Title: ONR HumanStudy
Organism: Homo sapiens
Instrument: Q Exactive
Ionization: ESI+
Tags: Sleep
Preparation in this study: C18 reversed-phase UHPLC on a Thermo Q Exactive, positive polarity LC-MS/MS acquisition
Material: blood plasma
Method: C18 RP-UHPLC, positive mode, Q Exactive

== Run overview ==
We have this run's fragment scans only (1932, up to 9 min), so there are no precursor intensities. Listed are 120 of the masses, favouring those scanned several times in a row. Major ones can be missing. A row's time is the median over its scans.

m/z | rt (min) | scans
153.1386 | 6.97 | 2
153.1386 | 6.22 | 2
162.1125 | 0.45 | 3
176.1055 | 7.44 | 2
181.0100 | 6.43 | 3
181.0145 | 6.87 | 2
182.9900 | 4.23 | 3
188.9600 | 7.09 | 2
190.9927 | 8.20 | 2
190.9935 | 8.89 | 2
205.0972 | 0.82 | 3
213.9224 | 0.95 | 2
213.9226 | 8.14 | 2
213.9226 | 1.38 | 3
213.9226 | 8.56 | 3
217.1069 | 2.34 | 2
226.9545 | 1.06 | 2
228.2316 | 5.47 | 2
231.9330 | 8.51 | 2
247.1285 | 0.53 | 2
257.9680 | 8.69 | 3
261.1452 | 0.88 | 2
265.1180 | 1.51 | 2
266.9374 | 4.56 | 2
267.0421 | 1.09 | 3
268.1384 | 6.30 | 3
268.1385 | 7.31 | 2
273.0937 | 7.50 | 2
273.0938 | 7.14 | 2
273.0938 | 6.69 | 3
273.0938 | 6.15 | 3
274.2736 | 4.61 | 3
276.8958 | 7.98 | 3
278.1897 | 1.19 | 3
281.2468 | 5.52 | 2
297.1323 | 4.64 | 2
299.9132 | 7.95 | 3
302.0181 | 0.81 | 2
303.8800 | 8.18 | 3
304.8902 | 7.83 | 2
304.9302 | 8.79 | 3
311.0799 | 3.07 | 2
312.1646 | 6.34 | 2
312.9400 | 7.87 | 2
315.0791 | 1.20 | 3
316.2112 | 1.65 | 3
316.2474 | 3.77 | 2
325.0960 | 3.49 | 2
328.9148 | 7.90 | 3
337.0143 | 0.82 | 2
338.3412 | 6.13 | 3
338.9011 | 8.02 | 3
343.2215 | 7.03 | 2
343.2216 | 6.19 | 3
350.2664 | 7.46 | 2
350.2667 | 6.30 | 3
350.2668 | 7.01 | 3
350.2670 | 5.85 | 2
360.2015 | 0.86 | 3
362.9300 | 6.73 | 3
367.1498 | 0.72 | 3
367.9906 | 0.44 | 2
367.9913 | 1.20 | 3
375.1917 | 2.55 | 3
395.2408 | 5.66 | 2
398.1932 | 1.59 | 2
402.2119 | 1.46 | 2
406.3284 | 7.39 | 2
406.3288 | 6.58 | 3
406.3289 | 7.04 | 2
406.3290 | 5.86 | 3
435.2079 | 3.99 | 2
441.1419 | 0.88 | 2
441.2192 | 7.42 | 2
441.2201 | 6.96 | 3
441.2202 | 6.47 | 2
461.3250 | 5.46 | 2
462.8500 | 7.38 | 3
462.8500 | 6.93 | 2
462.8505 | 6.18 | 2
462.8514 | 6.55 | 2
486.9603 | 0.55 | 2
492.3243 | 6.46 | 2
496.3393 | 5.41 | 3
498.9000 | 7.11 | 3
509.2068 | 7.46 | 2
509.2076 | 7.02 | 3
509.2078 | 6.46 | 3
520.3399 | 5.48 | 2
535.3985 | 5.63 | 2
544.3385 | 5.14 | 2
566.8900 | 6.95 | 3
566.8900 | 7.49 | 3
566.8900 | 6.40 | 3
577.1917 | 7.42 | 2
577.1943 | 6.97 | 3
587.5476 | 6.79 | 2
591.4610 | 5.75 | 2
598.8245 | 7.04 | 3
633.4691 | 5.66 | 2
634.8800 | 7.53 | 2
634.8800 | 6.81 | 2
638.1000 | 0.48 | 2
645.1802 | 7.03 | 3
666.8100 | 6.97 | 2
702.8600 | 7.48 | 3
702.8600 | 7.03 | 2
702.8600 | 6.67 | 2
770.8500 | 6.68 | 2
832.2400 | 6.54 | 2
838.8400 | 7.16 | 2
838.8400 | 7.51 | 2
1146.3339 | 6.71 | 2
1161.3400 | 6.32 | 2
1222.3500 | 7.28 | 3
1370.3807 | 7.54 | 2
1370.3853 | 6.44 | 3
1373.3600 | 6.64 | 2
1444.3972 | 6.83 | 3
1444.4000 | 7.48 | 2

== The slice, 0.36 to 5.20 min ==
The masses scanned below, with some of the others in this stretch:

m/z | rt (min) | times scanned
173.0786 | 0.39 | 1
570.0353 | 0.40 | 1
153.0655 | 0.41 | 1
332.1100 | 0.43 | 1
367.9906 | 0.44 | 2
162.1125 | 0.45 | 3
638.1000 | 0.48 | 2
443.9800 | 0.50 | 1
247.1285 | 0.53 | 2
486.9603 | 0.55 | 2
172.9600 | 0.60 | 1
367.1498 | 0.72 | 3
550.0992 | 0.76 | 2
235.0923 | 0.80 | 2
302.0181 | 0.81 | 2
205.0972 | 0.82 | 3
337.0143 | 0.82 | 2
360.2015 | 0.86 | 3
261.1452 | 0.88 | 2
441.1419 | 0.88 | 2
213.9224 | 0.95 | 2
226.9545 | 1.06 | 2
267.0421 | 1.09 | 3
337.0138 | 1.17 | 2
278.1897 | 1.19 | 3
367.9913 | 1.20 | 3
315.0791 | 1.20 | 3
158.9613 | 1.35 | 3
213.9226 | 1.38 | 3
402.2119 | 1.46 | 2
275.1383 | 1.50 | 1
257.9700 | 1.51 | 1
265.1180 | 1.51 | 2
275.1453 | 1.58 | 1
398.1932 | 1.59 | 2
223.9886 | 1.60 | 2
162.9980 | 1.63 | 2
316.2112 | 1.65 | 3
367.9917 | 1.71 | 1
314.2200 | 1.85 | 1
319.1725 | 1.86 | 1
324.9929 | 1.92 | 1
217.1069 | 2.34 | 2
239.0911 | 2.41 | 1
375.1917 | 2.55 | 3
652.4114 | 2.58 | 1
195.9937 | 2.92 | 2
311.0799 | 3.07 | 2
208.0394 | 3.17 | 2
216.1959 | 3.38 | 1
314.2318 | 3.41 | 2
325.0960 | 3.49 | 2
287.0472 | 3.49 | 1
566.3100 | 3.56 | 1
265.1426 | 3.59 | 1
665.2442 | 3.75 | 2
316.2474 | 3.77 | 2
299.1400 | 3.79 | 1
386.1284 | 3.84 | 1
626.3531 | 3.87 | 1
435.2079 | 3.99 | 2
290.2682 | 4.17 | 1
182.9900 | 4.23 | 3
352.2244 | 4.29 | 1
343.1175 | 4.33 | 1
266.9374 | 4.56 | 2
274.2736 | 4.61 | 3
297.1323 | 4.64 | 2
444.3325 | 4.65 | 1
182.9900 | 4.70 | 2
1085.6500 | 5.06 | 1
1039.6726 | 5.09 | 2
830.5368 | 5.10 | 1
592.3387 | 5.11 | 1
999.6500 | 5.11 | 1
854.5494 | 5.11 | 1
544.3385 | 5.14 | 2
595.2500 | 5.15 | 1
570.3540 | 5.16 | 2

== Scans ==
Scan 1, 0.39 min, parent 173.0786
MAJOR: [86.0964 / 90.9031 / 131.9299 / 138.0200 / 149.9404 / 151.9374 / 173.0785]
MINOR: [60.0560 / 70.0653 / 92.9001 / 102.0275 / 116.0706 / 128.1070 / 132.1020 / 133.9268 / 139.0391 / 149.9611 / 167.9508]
By mass alone: 116.0706 C5H10NO2+, 70.0653 C4H8N+. No formula scored well. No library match.

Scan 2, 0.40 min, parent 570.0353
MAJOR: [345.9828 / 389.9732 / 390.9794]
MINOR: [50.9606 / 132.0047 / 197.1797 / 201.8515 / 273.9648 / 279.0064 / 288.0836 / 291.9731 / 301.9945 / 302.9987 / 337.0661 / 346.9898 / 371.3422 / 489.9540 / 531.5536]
Likely inorganic or metal-containing ion. Confidence 0.80.

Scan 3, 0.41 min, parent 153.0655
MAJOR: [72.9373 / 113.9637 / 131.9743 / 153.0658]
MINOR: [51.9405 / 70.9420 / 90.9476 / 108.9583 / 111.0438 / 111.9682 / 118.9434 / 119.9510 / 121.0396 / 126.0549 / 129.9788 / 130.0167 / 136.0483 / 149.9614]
Composition C7H9N2O2+; not identified further. Some main peaks are unassigned, so the spectrum may be mixed.

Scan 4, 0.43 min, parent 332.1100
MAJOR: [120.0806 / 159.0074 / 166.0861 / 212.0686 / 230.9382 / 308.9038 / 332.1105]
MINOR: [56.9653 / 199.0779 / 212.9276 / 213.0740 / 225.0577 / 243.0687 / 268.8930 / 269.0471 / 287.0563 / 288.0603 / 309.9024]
Composition C12H23KNO7+; not identified further. Another ion of the same compound would help confirm this.

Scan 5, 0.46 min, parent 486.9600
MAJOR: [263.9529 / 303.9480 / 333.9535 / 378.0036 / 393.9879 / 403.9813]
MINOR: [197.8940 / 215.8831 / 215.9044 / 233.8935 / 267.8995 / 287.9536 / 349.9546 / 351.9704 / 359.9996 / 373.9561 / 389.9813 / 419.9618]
Likely inorganic or metal-containing ion. Confidence 0.80.

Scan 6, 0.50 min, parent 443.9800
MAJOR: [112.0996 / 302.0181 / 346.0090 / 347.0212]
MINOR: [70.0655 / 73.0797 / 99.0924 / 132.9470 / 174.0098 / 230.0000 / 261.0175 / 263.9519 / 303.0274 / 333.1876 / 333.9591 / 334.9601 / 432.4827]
By mass alone: 99.0924 C5H11N2+, 70.0655 C4H8N+. No formula scored well. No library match.

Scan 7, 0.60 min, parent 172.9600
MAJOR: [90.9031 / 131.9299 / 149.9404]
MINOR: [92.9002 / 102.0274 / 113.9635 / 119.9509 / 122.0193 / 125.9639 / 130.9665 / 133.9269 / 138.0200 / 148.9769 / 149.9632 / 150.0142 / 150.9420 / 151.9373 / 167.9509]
Likely inorganic or metal-containing ion. Confidence 0.80.

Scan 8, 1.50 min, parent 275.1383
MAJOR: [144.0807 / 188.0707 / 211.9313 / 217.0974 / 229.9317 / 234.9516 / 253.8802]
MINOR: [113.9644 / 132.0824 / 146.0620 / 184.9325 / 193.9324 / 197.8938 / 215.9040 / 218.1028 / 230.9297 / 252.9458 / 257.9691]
Best ion formula, uncertain: C15H19N2O3+. Some main peaks are unassigned, so the spectrum may be mixed.

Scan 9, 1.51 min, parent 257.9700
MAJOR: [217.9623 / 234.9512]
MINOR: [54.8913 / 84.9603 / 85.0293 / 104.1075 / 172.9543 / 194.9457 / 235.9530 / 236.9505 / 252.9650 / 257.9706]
Likely inorganic or metal-containing ion. Confidence 0.80.

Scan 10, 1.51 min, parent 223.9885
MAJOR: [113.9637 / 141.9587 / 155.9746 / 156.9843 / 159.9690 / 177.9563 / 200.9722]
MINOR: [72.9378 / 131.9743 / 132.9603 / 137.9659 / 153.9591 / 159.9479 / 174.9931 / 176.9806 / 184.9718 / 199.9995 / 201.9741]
Likely inorganic or metal-containing ion. Confidence 0.80.

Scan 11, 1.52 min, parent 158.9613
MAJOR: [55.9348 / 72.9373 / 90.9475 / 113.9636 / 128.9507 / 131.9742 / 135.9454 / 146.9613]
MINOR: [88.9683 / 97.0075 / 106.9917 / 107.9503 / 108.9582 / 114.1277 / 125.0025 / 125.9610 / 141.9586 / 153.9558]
Likely salt cluster ion. Confidence 0.80.

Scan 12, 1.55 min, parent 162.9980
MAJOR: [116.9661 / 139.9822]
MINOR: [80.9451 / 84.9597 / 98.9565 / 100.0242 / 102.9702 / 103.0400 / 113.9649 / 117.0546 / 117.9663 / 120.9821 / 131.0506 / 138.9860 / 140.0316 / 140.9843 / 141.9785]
Likely inorganic or metal-containing ion. Confidence 0.80.

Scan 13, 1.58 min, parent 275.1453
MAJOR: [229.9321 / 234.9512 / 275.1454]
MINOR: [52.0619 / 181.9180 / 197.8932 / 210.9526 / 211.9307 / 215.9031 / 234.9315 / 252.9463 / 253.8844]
Likely inorganic or metal-containing ion. This scan alone may not settle the call. Confidence 0.78.

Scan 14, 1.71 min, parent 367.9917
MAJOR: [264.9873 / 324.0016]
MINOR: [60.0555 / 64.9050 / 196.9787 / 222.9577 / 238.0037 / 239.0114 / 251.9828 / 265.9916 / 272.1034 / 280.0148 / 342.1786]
Probably not a sample metabolite as such: iron adduct ion, FeC9H14NO11+. Confidence 0.81.

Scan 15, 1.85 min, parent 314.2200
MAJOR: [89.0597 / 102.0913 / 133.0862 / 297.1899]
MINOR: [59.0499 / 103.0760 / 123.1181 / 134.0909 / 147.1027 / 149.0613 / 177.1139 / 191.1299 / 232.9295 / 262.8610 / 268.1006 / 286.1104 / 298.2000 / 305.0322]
By mass alone: 103.0760 C5H11O2+, 89.0597 C4H9O2+, 59.0499 C3H7O+. Possible markers: 89.0597 (polyethylene glycol unit). No formula scored well. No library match.

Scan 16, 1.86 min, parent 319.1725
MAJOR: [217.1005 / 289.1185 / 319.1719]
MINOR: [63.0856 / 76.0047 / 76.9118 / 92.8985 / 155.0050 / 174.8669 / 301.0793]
Composition C13H28NaO7+; not identified further. Another ion of the same compound would help confirm this.

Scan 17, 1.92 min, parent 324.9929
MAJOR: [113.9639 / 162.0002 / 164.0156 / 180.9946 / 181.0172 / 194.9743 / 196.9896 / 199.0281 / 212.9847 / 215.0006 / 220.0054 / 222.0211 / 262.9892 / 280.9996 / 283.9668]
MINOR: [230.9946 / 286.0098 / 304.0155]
Probably not a sample metabolite as such: iron adduct ion, FeC11H13N2O4S+. Confidence 0.68.

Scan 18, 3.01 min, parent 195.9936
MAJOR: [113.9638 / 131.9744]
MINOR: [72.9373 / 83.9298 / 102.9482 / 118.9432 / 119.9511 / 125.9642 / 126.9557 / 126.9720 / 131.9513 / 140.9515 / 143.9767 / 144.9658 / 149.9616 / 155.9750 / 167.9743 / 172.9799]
Likely inorganic or metal-containing ion. Confidence 0.80.

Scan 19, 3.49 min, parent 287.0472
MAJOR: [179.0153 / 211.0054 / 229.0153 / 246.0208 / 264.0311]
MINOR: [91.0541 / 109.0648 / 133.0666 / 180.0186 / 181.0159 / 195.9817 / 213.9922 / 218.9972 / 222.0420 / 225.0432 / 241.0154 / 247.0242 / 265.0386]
Probably not a sample metabolite as such: iron adduct ion, FeC13H15N2O2+. Confidence 0.63.

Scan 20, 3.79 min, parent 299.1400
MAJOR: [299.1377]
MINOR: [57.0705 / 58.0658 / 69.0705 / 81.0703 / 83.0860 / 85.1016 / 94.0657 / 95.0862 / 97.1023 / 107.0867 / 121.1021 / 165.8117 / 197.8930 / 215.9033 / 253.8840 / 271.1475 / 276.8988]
Best ion formula, uncertain: C17H19N2O3+. This scan alone may not settle the call. Confidence 0.62.
Fragment ions:
- 57.0705 C4H9+
- 58.0658 C3H8N+
- 69.0705 C5H9+
- 81.0703 C6H9+
- 83.0860 C6H11+
- 85.1016 C6H13+
- 94.0657 C6H8N+
- 95.0862 C7H11+
- 121.1021 C9H13+
- 299.1377 C17H19N2O3+ precursor

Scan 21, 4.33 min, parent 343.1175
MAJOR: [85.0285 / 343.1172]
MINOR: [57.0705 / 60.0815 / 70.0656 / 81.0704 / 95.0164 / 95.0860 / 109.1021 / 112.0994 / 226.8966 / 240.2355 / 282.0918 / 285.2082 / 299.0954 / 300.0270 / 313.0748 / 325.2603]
Best ion formula, uncertain: C19H19O6+. Confidence 0.66.
Fragment ions:
- 81.0704 C6H9+
- 85.0285 C4H5O2+
- 95.0860 C7H11+
- 109.1021 C8H13+
- 343.1172 C19H19O6+ precursor

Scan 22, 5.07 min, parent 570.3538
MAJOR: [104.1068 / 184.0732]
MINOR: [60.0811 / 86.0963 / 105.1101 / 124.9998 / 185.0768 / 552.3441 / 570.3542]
Lipid: LPC 22:5 (C30H52NO7P, [M+H]+).
Fragment ions:
- 60.0811 C3H10N+
- 86.0963 C5H12N+
- 104.1068 C5H14NO+
- 124.9998 C2H6O4P+
- 184.0732 C5H15NO4P+
- 570.3542 C30H53NO7P+ precursor

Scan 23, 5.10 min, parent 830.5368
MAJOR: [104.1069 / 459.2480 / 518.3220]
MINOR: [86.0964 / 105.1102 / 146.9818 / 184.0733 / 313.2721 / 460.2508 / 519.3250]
By mass alone: 104.1069 C5H14NO+, 86.0964 C5H12N+. Possible markers: 104.1069 (choline). No formula scored well. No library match.

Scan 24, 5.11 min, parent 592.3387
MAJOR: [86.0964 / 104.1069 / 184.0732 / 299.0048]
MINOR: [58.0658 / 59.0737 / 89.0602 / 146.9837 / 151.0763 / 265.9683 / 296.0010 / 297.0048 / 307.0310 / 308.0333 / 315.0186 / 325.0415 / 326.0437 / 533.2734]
Elutes with scan 22, and together they fit one molecule, C30H52NO7P, as [M+H]+ there and [M+Na]+ here. Likely the lipid LPC 22:5 (C30H52NO7P, [M+Na]+). Another ion of the same compound would help confirm this. Confidence 0.84.
Fragment ions:
- 58.0658 C3H8N+
- 86.0964 C5H12N+
- 104.1069 C5H14NO+
- 146.9837 C4H4O4P+
- 151.0763 C9H11O2+

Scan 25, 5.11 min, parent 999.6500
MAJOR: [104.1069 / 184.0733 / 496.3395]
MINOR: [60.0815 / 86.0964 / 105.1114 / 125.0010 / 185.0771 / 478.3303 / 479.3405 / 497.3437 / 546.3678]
By mass alone: 104.1069 C5H14NO+, 86.0964 C5H12N+. Possible markers: 104.1069 (choline). No formula scored well. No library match.

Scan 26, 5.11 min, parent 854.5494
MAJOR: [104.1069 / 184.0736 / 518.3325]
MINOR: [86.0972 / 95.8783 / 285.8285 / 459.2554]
By mass alone: 104.1069 C5H14NO+, 86.0972 C5H12N+. Possible markers: 104.1069 (choline). No formula scored well. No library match.

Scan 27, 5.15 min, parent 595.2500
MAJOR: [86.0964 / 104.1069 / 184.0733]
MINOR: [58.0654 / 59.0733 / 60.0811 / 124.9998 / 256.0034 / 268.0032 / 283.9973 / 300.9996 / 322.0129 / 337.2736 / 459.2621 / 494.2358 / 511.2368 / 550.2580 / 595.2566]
By mass alone: 104.1069 C5H14NO+, 86.0964 C5H12N+, 60.0811 C3H10N+, 58.0654 C3H8N+. Possible markers: 104.1069 (choline). No formula scored well. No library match.

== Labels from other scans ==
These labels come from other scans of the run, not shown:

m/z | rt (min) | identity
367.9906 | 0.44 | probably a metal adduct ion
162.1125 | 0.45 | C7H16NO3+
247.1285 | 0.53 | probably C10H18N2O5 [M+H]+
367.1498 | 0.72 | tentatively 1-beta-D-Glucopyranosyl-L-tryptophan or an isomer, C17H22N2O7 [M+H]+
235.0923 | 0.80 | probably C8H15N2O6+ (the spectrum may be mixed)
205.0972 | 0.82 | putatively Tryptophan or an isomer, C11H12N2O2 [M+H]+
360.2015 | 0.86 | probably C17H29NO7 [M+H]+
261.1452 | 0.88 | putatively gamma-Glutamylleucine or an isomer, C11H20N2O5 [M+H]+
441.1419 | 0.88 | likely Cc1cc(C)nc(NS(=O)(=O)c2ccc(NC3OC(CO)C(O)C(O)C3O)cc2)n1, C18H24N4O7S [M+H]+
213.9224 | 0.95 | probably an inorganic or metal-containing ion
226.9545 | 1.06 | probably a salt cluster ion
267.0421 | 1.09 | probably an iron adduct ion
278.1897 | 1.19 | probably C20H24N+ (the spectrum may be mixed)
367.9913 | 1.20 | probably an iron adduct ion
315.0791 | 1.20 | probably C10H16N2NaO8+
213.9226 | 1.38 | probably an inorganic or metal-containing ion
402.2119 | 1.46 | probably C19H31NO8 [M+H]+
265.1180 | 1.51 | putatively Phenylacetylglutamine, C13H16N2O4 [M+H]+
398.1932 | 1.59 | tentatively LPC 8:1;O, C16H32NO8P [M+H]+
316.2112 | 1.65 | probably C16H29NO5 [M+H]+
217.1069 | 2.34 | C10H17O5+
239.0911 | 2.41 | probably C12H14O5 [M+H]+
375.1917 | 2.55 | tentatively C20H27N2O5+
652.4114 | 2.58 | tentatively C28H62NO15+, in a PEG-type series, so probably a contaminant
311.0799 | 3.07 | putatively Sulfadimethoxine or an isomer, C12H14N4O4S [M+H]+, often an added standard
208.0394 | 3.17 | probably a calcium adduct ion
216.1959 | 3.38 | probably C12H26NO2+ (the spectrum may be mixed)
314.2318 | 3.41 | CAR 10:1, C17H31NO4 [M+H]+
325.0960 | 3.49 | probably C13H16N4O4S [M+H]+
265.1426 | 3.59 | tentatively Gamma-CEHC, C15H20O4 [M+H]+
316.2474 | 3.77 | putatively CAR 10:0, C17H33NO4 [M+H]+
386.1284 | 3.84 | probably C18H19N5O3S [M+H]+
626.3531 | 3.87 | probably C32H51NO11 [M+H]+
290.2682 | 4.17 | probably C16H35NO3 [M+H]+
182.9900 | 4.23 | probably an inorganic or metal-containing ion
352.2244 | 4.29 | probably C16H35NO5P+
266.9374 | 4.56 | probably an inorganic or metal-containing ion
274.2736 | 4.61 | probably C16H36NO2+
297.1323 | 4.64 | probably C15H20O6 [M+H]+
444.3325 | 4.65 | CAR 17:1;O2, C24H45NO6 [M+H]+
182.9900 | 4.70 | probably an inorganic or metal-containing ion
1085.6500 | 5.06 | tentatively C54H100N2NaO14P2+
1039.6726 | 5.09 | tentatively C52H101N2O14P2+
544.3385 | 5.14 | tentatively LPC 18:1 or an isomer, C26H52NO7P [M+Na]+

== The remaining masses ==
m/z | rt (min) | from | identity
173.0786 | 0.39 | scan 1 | unknown
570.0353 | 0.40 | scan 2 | probably an inorganic or metal-containing ion
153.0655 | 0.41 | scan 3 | probably C7H9N2O2+ (the spectrum may be mixed)
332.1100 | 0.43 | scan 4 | probably C12H23KNO7+
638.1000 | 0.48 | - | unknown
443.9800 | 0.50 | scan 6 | unknown
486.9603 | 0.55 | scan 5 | probably an inorganic or metal-containing ion
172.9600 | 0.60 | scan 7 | probably an inorganic or metal-containing ion
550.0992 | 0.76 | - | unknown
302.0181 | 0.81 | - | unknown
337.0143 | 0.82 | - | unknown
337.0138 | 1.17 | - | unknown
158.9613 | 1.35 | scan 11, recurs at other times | probably a salt cluster ion (perhaps background, or a peak's tail)
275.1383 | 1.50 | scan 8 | tentatively C15H19N2O3+ (the spectrum may be mixed)
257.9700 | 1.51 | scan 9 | probably an inorganic or metal-containing ion
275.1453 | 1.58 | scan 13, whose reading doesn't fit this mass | unknown
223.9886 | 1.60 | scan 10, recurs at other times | probably an inorganic or metal-containing ion (perhaps background, or a peak's tail)
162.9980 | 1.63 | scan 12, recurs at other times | probably an inorganic or metal-containing ion (perhaps background, or a peak's tail)
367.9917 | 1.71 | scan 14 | probably an iron adduct ion
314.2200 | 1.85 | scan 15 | unknown
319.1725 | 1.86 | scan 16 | probably C13H28NaO7+
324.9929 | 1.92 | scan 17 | probably an iron adduct ion
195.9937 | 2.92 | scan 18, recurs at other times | probably an inorganic or metal-containing ion (perhaps background, or a peak's tail)
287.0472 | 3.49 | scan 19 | probably an iron adduct ion
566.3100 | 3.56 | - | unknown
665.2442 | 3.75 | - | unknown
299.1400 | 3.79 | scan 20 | tentatively C17H19N2O3+
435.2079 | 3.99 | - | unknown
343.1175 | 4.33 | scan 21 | tentatively C19H19O6+
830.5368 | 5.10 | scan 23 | unknown
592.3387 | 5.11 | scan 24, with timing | probably [M+Na]+ of the molecule that gives 570.3540 (LPC 22:5)
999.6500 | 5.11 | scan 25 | unknown
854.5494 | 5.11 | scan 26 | unknown
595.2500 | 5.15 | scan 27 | unknown
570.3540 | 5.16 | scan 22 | LPC 22:5, C30H52NO7P [M+H]+

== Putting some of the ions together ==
- At 5.16 min, 2 masses probably come from one molecule, LPC 22:5 (C30H52NO7P): 570.3540 [M+H]+ and 592.3387 [M+Na]+.